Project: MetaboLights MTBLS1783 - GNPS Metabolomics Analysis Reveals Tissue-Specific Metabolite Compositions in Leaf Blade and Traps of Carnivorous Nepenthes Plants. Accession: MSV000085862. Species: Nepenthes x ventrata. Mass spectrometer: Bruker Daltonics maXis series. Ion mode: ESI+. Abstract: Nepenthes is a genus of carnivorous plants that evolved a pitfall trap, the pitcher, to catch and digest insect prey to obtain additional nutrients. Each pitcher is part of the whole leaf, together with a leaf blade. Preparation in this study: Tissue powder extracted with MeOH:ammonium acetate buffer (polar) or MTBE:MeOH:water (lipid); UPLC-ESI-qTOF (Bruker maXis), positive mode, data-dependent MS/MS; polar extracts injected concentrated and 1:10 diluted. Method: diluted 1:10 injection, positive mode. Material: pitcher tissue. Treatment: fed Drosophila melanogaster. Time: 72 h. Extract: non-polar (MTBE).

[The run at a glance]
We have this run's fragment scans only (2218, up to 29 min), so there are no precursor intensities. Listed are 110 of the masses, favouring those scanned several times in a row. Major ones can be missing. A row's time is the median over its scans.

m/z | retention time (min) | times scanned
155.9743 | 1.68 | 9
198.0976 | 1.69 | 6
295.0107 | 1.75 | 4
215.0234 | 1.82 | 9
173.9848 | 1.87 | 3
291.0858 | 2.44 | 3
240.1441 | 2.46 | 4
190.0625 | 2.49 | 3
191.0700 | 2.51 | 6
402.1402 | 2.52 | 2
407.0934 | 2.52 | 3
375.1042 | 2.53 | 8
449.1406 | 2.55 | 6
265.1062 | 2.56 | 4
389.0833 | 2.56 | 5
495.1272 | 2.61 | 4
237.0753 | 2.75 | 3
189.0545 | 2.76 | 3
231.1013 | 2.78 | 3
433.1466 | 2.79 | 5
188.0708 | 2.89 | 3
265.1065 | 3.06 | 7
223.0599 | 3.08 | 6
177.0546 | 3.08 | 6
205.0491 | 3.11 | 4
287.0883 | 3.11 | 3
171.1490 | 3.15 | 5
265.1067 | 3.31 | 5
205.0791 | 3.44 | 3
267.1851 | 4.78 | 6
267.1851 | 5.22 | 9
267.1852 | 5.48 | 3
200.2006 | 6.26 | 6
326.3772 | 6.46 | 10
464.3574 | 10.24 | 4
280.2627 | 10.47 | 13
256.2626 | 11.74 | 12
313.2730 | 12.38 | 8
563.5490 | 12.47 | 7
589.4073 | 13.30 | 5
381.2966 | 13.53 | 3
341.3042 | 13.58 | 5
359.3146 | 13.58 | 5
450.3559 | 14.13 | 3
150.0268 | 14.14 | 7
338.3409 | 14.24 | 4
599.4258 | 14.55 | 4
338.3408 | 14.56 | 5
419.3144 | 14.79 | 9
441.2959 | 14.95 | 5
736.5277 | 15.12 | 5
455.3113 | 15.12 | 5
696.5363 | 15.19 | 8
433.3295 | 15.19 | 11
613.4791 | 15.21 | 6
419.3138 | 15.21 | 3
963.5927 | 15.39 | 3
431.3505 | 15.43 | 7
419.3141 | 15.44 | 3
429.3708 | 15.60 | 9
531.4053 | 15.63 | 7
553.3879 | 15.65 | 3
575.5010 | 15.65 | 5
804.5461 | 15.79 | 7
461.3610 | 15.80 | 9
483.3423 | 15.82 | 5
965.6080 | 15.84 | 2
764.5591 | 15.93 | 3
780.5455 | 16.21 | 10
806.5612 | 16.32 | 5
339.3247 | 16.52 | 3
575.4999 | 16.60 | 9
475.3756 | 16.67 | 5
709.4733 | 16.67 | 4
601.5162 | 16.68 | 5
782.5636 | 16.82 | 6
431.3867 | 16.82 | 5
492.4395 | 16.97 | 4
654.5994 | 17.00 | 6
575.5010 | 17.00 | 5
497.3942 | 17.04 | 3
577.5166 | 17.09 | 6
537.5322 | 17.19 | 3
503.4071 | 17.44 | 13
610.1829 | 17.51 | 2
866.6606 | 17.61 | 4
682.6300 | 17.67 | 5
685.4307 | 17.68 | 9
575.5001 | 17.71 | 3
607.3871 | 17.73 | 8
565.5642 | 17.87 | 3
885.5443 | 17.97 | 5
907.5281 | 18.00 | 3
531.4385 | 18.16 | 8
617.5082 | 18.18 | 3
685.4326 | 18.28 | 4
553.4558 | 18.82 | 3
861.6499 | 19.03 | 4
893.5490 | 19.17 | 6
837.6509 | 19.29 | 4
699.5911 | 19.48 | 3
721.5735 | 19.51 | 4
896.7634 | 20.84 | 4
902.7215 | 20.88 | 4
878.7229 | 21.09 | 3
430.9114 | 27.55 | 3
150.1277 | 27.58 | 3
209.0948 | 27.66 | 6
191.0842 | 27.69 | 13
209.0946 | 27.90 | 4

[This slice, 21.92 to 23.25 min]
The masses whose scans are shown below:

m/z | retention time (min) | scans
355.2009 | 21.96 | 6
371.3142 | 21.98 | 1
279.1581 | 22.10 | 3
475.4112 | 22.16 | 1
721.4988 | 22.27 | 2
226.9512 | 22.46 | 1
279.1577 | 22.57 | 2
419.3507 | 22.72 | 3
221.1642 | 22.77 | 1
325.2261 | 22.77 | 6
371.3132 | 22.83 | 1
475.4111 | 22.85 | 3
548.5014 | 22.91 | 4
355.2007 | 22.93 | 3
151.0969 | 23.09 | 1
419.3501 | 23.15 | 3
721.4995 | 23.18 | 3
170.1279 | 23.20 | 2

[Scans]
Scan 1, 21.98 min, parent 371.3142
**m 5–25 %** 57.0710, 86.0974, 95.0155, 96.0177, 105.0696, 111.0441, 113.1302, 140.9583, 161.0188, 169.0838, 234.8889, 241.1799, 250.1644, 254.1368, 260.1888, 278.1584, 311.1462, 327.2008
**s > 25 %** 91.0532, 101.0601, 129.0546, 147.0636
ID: Low-mass fragments fit 105.0696 C8H9+, 86.0974 C5H12N+, 57.0710 C4H9+. Formula: undetermined. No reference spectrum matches.

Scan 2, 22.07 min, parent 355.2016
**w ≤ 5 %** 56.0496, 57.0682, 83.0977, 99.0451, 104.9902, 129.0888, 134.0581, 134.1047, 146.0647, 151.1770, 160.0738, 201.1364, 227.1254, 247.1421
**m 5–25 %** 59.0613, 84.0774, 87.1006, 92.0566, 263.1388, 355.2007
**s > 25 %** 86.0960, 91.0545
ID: Best ion formula, uncertain: C21H27N2O3+. A better scan would help confirm this.
Assigned peaks: 56.0496 C3H6N+; 59.0613 C2H7N2+; 86.0960 C5H12N+; 91.0545 C7H7+; 99.0451 C5H7O2+; 129.0888 C7H13O2+; 201.1364 C13H17N2+ (loss of C8H10O3); 247.1421 C14H19N2O2+ (loss of C7H8O); 263.1388 C14H19N2O3+ (loss of C7H8); 355.2007 C21H27N2O3+ precursor

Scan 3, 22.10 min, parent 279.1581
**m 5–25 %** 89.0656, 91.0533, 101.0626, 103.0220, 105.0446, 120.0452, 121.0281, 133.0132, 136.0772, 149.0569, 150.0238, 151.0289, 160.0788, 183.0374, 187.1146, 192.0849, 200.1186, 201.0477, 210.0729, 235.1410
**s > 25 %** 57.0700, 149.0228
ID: Likely formula C16H22O4 ([M+H]+, ion C16H23O4+).
Ranked candidates for C16H22O4 [M+H]+: Dibutyl phthalate, CCCCOC(=O)c1ccccc1C(=O)OCCCC: 0.26; Diisobutyl phthalate, CC(C)COC(=O)c1ccccc1C(=O)OCC(C)C: 0.05; O=C1CCC2(CC1)OOC1(O2)C2CC3CC(C2)CC1C3: 0.04; Butyl isobutyl phthalate, CCCCOC(=O)c1ccccc1C(=O)OCC(C)C: 0.04; something else: 0.61
Assigned peaks: 57.0700 C4H9+; 91.0533 C7H7+ (loss of C9H16O4); 121.0281 C7H5O2+ (loss of C9H18O2); 149.0228 C8H5O3+ (loss of C8H18O)

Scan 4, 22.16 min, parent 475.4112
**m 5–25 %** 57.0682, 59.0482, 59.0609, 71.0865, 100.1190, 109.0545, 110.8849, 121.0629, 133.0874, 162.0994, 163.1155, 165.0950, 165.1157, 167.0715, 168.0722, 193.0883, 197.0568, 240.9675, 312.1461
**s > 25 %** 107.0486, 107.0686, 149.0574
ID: Low-mass fragments fit 107.0686 C4H11O3+, 71.0865 C5H11+, 59.0609 C2H7N2+, 59.0482 C3H7O+, 57.0682 C4H9+. Formula: undetermined. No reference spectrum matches.

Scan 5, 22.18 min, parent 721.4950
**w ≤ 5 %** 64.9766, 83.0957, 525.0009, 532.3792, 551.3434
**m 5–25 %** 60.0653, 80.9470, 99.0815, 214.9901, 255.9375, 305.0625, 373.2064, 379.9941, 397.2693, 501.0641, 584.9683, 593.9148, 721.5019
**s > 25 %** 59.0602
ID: Low-mass fragments fit 99.0815 C6H11O+, 59.0602 C2H7N2+. Formula: undetermined. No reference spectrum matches.

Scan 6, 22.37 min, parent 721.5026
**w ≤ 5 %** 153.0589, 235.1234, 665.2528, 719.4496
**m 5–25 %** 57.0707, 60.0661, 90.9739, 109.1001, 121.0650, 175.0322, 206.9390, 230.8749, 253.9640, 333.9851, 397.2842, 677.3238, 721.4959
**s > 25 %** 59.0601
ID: Low-mass fragments fit 59.0601 C2H7N2+, 57.0707 C4H9+. Formula: undetermined. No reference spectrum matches.

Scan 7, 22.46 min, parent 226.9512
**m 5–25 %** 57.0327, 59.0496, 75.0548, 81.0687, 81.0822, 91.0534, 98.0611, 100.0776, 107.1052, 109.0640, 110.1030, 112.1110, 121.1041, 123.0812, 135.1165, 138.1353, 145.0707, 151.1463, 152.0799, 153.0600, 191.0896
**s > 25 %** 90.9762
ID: Formula: undetermined. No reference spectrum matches.

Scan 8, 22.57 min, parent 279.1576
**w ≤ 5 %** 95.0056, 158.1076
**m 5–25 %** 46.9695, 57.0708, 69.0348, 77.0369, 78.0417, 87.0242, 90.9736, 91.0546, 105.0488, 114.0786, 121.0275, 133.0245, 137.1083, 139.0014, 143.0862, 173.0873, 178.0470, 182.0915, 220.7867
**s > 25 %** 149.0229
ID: Likely formula C16H22O4 ([M+H]+, ion C16H23O4+). Likely class: Benzene and substituted derivatives.
Ranked candidates for C16H22O4 [M+H]+: Dibutyl phthalate, CCCCOC(=O)c1ccccc1C(=O)OCCCC: 0.23; O=C1CCC2(CC1)OOC1(O2)C2CC3CC(C2)CC1C3: 0.12; something else: 0.65
Assigned peaks: 57.0708 C4H9+; 69.0348 C4H5O+; 77.0369 C6H5+; 91.0546 C7H7+ (loss of C9H16O4); 121.0275 C7H5O2+ (loss of C9H18O2); 143.0862 C11H11+ (loss of C5H12O4); 149.0229 C8H5O3+ (loss of C8H18O)

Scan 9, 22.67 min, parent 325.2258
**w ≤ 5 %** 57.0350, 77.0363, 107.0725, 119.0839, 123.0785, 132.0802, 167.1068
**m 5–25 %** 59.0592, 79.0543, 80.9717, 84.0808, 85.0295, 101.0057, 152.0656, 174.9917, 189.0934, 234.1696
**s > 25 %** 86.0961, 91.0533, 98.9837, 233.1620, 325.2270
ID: [M]+ of C21H29N2O, probably Denatonium, CC[N+](CC)(CC(=O)Nc1c(C)cccc1C)Cc1ccccc1.
Ranked candidates for C21H29N2O [M]+: Denatonium, CC[N+](CC)(CC(=O)Nc1c(C)cccc1C)Cc1ccccc1: 0.86; something else: 0.14
Assigned peaks: 59.0592 C2H7N2+; 79.0543 C6H7+ from *c1ccccc1; 84.0808 C5H10N+; 86.0961 C5H12N+; 91.0533 C7H7+ benzyl/tropylium; 119.0839 C9H11+; 123.0785 C8H11O+; 132.0802 C9H10N+ (loss of C12H19NO); 233.1620 C14H21N2O+ (loss of C7H8); 325.2270 C21H29N2O+ precursor

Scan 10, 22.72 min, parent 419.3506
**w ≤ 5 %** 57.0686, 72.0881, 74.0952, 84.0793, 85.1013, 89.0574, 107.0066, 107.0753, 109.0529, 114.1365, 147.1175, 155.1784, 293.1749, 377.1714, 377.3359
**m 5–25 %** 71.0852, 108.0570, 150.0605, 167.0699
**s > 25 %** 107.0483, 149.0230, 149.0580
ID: Likely formula C27H46O3 ([M+H]+, ion C27H47O3+).
Ranked candidates for C27H46O3 [M+H]+: octadecyl 3-(4-hydroxyphenyl)propanoate, CCCCCCCCCCCCCCCCCCOC(=O)CCc1ccc(O)cc1: 0.29; something else: 0.71
Assigned peaks: 71.0852 C5H11+; 85.1013 C6H13+; 107.0483 C7H7O+; 149.0580 C9H9O2+; 155.1784 C11H23+; 167.0699 C9H11O3+

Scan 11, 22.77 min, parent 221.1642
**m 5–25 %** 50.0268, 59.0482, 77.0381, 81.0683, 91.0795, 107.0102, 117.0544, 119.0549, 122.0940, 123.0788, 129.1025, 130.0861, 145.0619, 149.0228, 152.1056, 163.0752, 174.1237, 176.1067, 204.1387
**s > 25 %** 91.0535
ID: Likely formula C13H20N2O ([M+H]+, ion C13H21N2O+).
Assigned peaks: 59.0482 C3H7O+ (loss of C10H14N2); 77.0381 C6H5+ (loss of C7H16N2O); 81.0683 C6H9+ (loss of C7H12N2O); 91.0535 C7H7+ (loss of C6H14N2O); 123.0788 C8H11O+ (loss of C5H10N2); 129.1025 C6H13N2O+ (loss of C7H8); 152.1056 C9H14NO+ (loss of C4H7N); 176.1067 C11H14NO+ (loss of C2H7N); 204.1387 C13H18NO+ (loss of NH3)

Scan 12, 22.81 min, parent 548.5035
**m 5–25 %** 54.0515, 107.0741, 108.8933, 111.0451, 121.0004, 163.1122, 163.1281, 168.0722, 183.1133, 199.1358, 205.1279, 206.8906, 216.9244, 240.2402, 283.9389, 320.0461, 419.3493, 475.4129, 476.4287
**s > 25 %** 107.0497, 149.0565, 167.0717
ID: [M+NH4]+ of C35H62O3; probably Irganox 1076, CCCCCCCCCCCCCCCCCCOC(=O)CCc1cc(C(C)(C)C)c(O)c(C(C)(C)C)c1 or a near isomer. A better scan would help confirm this.
Assigned peaks: 107.0497 C7H7O+; 111.0451 C6H7O2+; 163.1122 C11H15O+; 419.3493 C27H47O3+ (loss of C8H19N); 475.4129 C31H55O3+ (loss of C4H11N)

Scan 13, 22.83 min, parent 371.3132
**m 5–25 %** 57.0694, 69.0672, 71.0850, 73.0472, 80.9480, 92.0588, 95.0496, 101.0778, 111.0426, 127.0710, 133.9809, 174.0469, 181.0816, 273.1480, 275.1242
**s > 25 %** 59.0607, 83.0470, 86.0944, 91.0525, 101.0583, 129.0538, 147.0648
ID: Low-mass fragments fit 86.0944 C5H12N+, 71.0850 C5H11+, 59.0607 C2H7N2+, 57.0694 C4H9+. Formula: undetermined. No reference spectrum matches.

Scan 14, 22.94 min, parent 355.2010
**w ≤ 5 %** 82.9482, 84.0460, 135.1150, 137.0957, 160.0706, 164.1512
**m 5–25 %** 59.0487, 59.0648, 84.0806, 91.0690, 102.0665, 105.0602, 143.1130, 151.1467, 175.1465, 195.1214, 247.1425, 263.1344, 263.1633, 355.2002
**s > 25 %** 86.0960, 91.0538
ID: Ion formula C21H27N2O3+; adduct and structure open. A better scan would help confirm this.
Assigned peaks: 59.0487 C3H7O+; 84.0806 C5H10N+; 86.0960 C5H12N+; 91.0538 C7H7+; 135.1150 C10H15+; 137.0957 C9H13O+; 151.1467 C11H19+; 175.1465 C13H19+ (loss of C8H8N2O3); 247.1425 C14H19N2O2+ (loss of C7H8O); 263.1633 C16H23O3+ (loss of C5H4N2); 355.2002 C21H27N2O3+ precursor

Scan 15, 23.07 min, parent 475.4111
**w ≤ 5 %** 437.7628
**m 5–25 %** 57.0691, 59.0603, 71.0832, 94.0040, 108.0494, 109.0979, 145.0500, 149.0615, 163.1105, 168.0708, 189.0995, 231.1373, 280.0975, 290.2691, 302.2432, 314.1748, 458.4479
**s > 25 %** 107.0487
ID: Low-mass fragments fit 59.0603 C2H7N2+, 57.0691 C4H9+. Formula: undetermined. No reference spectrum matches.

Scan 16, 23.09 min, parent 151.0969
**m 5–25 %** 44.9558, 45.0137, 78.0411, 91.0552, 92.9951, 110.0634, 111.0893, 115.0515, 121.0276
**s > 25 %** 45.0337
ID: Likely formula C6H14O4 ([M+H]+, ion C6H15O4+). A better scan would help confirm this.
Assigned peaks: 45.0337 C2H5O+ (loss of C4H10O3)

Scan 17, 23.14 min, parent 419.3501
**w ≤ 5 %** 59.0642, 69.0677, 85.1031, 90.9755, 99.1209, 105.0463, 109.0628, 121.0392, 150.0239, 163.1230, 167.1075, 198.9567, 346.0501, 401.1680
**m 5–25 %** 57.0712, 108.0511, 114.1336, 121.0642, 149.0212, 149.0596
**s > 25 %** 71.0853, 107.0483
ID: Likely formula C27H46O3 ([M+H]+, ion C27H47O3+). Likely class: Fatty Acyls.
Ranked candidates for C27H46O3 [M+H]+: octadecyl 3-(4-hydroxyphenyl)propanoate, CCCCCCCCCCCCCCCCCCOC(=O)CCc1ccc(O)cc1: 0.29; something else: 0.71
Assigned peaks: 57.0712 C4H9+; 71.0853 C5H11+; 107.0483 C7H7O+; 109.0628 C7H9O+; 121.0642 C8H9O+; 149.0596 C9H9O2+; 167.1075 C10H15O2+

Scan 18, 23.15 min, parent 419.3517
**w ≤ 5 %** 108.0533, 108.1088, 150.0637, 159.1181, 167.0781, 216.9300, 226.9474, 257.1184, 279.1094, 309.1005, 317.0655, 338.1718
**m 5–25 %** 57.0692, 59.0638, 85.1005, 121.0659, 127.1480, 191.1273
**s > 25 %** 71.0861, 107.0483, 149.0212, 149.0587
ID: Likely formula C27H46O3 ([M+H]+, ion C27H47O3+).
Ranked candidates for C27H46O3 [M+H]+: octadecyl 3-(4-hydroxyphenyl)propanoate, CCCCCCCCCCCCCCCCCCOC(=O)CCc1ccc(O)cc1: 0.29; something else: 0.71
Assigned peaks: 57.0692 C4H9+; 71.0861 C5H11+; 85.1005 C6H13+; 107.0483 C7H7O+; 121.0659 C8H9O+; 127.1480 C9H19+; 149.0587 C9H9O2+

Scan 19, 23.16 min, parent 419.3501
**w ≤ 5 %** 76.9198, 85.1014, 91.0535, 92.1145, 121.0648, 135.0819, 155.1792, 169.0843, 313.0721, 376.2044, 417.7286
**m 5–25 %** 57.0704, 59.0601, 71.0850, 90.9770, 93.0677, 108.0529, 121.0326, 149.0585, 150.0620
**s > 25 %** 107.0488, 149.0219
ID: Likely formula C27H46O3 ([M+H]+, ion C27H47O3+). Likely class: Fatty Acyls.
Ranked candidates for C27H46O3 [M+H]+: octadecyl 3-(4-hydroxyphenyl)propanoate, CCCCCCCCCCCCCCCCCCOC(=O)CCc1ccc(O)cc1: 0.29; something else: 0.71
Assigned peaks: 57.0704 C4H9+; 71.0850 C5H11+; 107.0488 C7H7O+; 121.0648 C8H9O+; 149.0585 C9H9O2+

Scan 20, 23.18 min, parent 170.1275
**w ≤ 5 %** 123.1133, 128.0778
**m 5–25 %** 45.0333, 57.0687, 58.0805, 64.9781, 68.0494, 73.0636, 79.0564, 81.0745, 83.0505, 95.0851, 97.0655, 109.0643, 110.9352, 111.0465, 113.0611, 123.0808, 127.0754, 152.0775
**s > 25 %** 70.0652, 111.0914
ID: Likely formula C8H15N3O ([M+H]+, ion C8H16N3O+). A better scan would help confirm this.
Assigned peaks: 45.0333 C2H5O+ (loss of C6H11N3); 57.0687 C4H9+ (loss of C4H7N3O); 68.0494 C4H6N+ (loss of C4H10N2O); 70.0652 C4H8N+ (loss of C4H8N2O); 73.0636 C4H9O+ (loss of C4H7N3); 95.0851 C7H11+ (loss of CH5N3O); 97.0655 C6H9O+ (loss of C2H7N3); 109.0643 C7H9O+ (loss of CH7N3); 111.0914 C6H11N2+ (loss of C2H5NO)

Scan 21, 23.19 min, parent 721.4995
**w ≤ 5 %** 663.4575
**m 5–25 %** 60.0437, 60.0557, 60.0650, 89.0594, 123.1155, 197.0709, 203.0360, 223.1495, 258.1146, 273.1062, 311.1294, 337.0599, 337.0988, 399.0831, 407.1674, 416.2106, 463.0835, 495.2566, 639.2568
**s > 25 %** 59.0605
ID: Low-mass fragments fit 89.0594 C4H9O2+, 60.0437 C2H6NO+, 59.0605 C2H7N2+. Formula: undetermined. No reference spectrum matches.

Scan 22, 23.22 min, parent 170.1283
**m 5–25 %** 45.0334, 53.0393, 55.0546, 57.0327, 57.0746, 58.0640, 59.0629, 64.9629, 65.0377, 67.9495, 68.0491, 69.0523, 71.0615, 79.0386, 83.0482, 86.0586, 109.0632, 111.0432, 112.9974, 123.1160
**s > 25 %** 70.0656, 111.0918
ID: Likely formula C8H15N3O ([M+H]+, ion C8H16N3O+).
Assigned peaks: 45.0334 C2H5O+ (loss of C6H11N3); 53.0393 C4H5+ (loss of C4H11N3O); 55.0546 C4H7+ (loss of C4H9N3O); 57.0327 C3H5O+ (loss of C5H11N3); 58.0640 C3H8N+ (loss of C5H8N2O); 65.0377 C5H5+ (loss of C3H11N3O); 68.0491 C4H6N+ (loss of C4H10N2O); 70.0656 C4H8N+ (loss of C4H8N2O); 71.0615 C3H7N2+ (loss of C5H9NO); 83.0482 C5H7O+ (loss of C3H9N3); 86.0586 C4H8NO+ (loss of C4H8N2); 111.0918 C6H11N2+ (loss of C2H5NO)

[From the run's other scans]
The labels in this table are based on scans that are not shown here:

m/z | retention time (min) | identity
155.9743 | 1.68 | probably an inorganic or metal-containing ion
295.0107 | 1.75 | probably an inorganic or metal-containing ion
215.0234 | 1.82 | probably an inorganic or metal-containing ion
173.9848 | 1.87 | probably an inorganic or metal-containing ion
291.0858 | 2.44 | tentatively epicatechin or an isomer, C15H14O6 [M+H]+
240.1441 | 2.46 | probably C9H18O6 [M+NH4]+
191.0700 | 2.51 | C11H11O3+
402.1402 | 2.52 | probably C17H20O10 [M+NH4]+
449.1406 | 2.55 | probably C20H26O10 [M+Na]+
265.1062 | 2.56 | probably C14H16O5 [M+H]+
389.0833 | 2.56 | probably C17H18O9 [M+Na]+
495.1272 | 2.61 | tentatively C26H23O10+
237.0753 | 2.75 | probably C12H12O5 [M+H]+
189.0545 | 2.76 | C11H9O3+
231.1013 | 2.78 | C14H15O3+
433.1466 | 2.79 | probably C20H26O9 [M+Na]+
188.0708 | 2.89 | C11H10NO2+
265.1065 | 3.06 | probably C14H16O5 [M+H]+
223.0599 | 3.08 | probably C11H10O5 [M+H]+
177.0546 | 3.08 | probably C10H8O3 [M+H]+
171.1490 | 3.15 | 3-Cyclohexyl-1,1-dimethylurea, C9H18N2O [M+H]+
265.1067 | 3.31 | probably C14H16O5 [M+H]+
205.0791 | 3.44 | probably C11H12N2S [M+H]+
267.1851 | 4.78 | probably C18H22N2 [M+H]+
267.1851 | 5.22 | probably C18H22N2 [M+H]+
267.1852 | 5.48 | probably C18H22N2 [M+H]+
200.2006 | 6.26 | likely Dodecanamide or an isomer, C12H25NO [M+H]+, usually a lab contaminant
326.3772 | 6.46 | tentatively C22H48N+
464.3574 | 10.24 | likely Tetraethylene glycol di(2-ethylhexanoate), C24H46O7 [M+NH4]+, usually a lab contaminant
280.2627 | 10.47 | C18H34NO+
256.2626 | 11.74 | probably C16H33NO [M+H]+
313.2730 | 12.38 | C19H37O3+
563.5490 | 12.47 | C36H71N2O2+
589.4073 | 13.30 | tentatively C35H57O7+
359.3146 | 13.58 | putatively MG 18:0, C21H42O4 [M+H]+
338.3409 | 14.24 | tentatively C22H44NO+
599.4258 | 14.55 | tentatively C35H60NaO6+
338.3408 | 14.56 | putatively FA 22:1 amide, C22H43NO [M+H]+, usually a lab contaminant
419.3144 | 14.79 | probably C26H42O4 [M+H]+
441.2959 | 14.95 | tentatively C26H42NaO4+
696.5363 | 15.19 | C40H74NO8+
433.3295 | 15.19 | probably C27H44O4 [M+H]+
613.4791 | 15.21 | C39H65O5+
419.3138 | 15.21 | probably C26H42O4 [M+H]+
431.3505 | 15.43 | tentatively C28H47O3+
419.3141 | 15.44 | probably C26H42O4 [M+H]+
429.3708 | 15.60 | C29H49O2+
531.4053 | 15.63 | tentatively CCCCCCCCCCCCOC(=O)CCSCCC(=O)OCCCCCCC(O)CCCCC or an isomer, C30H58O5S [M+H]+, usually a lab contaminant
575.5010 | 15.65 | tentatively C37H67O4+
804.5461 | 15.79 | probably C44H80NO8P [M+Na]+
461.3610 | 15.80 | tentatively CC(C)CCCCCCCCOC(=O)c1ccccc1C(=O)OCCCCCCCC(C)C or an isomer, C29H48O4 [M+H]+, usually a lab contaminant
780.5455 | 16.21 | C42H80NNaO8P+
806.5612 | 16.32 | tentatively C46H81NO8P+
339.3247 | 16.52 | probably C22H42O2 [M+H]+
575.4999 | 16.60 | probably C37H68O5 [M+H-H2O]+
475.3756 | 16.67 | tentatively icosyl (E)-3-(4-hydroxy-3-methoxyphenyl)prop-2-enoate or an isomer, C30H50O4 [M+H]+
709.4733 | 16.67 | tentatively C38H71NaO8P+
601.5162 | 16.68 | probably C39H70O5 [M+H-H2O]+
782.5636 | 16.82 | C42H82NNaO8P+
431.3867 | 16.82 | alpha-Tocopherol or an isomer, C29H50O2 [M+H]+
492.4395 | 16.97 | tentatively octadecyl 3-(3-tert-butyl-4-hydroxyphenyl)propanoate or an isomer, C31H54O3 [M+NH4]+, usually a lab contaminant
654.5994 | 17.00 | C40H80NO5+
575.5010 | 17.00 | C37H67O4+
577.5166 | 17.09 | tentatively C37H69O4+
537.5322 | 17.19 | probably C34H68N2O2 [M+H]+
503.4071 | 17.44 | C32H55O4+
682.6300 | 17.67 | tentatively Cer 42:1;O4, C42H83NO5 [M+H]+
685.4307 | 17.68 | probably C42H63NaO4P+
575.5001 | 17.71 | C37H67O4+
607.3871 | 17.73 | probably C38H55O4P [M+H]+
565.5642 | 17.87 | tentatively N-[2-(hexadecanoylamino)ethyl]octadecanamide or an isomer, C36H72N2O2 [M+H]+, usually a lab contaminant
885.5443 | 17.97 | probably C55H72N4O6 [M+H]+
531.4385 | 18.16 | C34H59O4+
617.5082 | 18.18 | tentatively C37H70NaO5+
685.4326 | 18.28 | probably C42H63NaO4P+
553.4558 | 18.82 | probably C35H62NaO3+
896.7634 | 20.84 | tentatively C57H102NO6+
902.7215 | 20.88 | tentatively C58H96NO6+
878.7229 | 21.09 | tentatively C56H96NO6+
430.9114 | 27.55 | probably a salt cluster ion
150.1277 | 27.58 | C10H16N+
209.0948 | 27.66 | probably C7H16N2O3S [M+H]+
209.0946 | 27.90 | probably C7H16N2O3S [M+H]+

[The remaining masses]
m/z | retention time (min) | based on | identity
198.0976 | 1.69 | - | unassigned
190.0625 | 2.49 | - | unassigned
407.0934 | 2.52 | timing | probably [M+Na]+ of the molecule that gives 402.1402 (C17H20O10)
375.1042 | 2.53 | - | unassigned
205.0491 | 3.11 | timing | probably [M+H-H2O]+ of the molecule that gives 223.0599 (C11H10O5)
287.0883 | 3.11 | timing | probably [M+Na]+ of the molecule that gives 265.1065 (C14H16O5)
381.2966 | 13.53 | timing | probably [M+Na]+ of the molecule that gives 359.3146 (putatively MG 18:0)
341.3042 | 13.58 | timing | probably [M+H-H2O]+ of the molecule that gives 359.3146 (putatively MG 18:0)
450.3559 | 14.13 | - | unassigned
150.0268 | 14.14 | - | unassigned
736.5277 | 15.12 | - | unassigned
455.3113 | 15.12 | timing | probably [M+Na]+ of the molecule that gives 433.3295 (C27H44O4)
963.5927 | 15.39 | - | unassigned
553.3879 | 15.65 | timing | probably [M+Na]+ of the molecule that gives 531.4053 (tentatively CCCCCCCCCCCCOC(=O)CCSCCC(=O)OCCCCCCC(O)CCCCC or an isomer), usually a lab contaminant
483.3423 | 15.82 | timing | probably [M+Na]+ of the molecule that gives 461.3610 (C29H48O4), usually a lab contaminant
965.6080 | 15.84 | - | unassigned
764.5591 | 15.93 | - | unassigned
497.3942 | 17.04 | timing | probably [M+Na]+ of the molecule that gives 492.4395 (C31H54O3), usually a lab contaminant
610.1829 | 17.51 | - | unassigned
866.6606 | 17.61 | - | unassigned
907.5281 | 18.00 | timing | probably [M+Na]+ of the molecule that gives 885.5443 (C55H72N4O6)
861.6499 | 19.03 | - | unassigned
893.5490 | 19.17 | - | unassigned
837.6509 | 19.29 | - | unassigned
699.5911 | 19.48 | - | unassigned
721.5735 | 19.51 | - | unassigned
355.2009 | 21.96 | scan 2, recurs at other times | tentatively C21H27N2O3+ (perhaps background, or a peak's tail)
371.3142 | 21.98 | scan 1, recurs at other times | unassigned (perhaps background, or a peak's tail)
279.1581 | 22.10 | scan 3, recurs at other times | probably C16H22O4 [M+H]+ (perhaps background, or a peak's tail)
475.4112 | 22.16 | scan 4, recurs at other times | unassigned (perhaps background, or a peak's tail)
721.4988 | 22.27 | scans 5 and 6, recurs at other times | unassigned (perhaps background, or a peak's tail)
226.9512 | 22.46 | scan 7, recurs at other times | unassigned (perhaps background, or a peak's tail)
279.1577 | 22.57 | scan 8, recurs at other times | probably C16H22O4 [M+H]+ (perhaps background, or a peak's tail)
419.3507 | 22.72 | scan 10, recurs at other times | probably C27H46O3 [M+H]+ (perhaps background, or a peak's tail)
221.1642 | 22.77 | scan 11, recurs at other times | probably C13H20N2O [M+H]+ (perhaps background, or a peak's tail)
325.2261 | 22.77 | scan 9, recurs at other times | likely Denatonium, C21H29N2O [M]+, usually a lab contaminant (perhaps background, or a peak's tail)
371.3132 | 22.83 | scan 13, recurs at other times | unassigned (perhaps background, or a peak's tail)
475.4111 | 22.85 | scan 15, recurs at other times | unassigned (perhaps background, or a peak's tail)
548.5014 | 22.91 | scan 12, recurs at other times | likely Irganox 1076 or an isomer, C35H62O3 [M+NH4]+, usually a lab contaminant (perhaps background, or a peak's tail)
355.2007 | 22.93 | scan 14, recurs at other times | probably C21H27N2O3+ (perhaps background, or a peak's tail)
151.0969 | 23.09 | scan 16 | probably C6H14O4 [M+H]+
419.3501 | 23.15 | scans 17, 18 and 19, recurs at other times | probably C27H46O3 [M+H]+ (perhaps background, or a peak's tail)
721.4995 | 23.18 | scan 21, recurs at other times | unassigned (perhaps background, or a peak's tail)
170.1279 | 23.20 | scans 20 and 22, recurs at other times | probably C8H15N3O [M+H]+ (perhaps background, or a peak's tail)
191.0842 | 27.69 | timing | probably [M+H-H2O]+ of the molecule that gives 209.0948 (C7H16N2O3S)

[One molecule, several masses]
- At 2.52 min, 2 masses probably come from one molecule, C17H20O10: 402.1402 [M+NH4]+ and 407.0934 [M+Na]+.
- At 3.06 min, 2 masses probably come from one molecule, C14H16O5: 265.1065 [M+H]+ and 287.0883 [M+Na]+.
- At 3.08 min, 2 masses probably come from one molecule, C11H10O5: 223.0599 [M+H]+ and 205.0491 [M+H-H2O]+.
- At 13.58 min, 3 masses probably come from one molecule, putatively MG 18:0 (C21H42O4): 359.3146 [M+H]+, 381.2966 [M+Na]+ and 341.3042 [M+H-H2O]+.
- At 15.19 min, 2 masses probably come from one molecule, C27H44O4: 433.3295 [M+H]+ and 455.3113 [M+Na]+.
- At 15.63 min, 2 masses probably come from one molecule, tentatively CCCCCCCCCCCCOC(=O)CCSCCC(=O)OCCCCCCC(O)CCCCC or an isomer (C30H58O5S), usually a lab contaminant: 531.4053 [M+H]+ and 553.3879 [M+Na]+.
- At 15.80 min, 2 masses probably come from one molecule, tentatively CC(C)CCCCCCCCOC(=O)c1ccccc1C(=O)OCCCCCCCC(C)C or an isomer (C29H48O4), usually a lab contaminant: 461.3610 [M+H]+ and 483.3423 [M+Na]+.
- At 16.97 min, 2 masses probably come from one molecule, tentatively octadecyl 3-(3-tert-butyl-4-hydroxyphenyl)propanoate or an isomer (C31H54O3), usually a lab contaminant: 492.4395 [M+NH4]+ and 497.3942 [M+Na]+.
- At 17.97 min, 2 masses probably come from one molecule, C55H72N4O6: 885.5443 [M+H]+ and 907.5281 [M+Na]+.
- At 27.66 min, 2 masses probably come from one molecule, C7H16N2O3S: 209.0948 [M+H]+ and 191.0842 [M+H-H2O]+.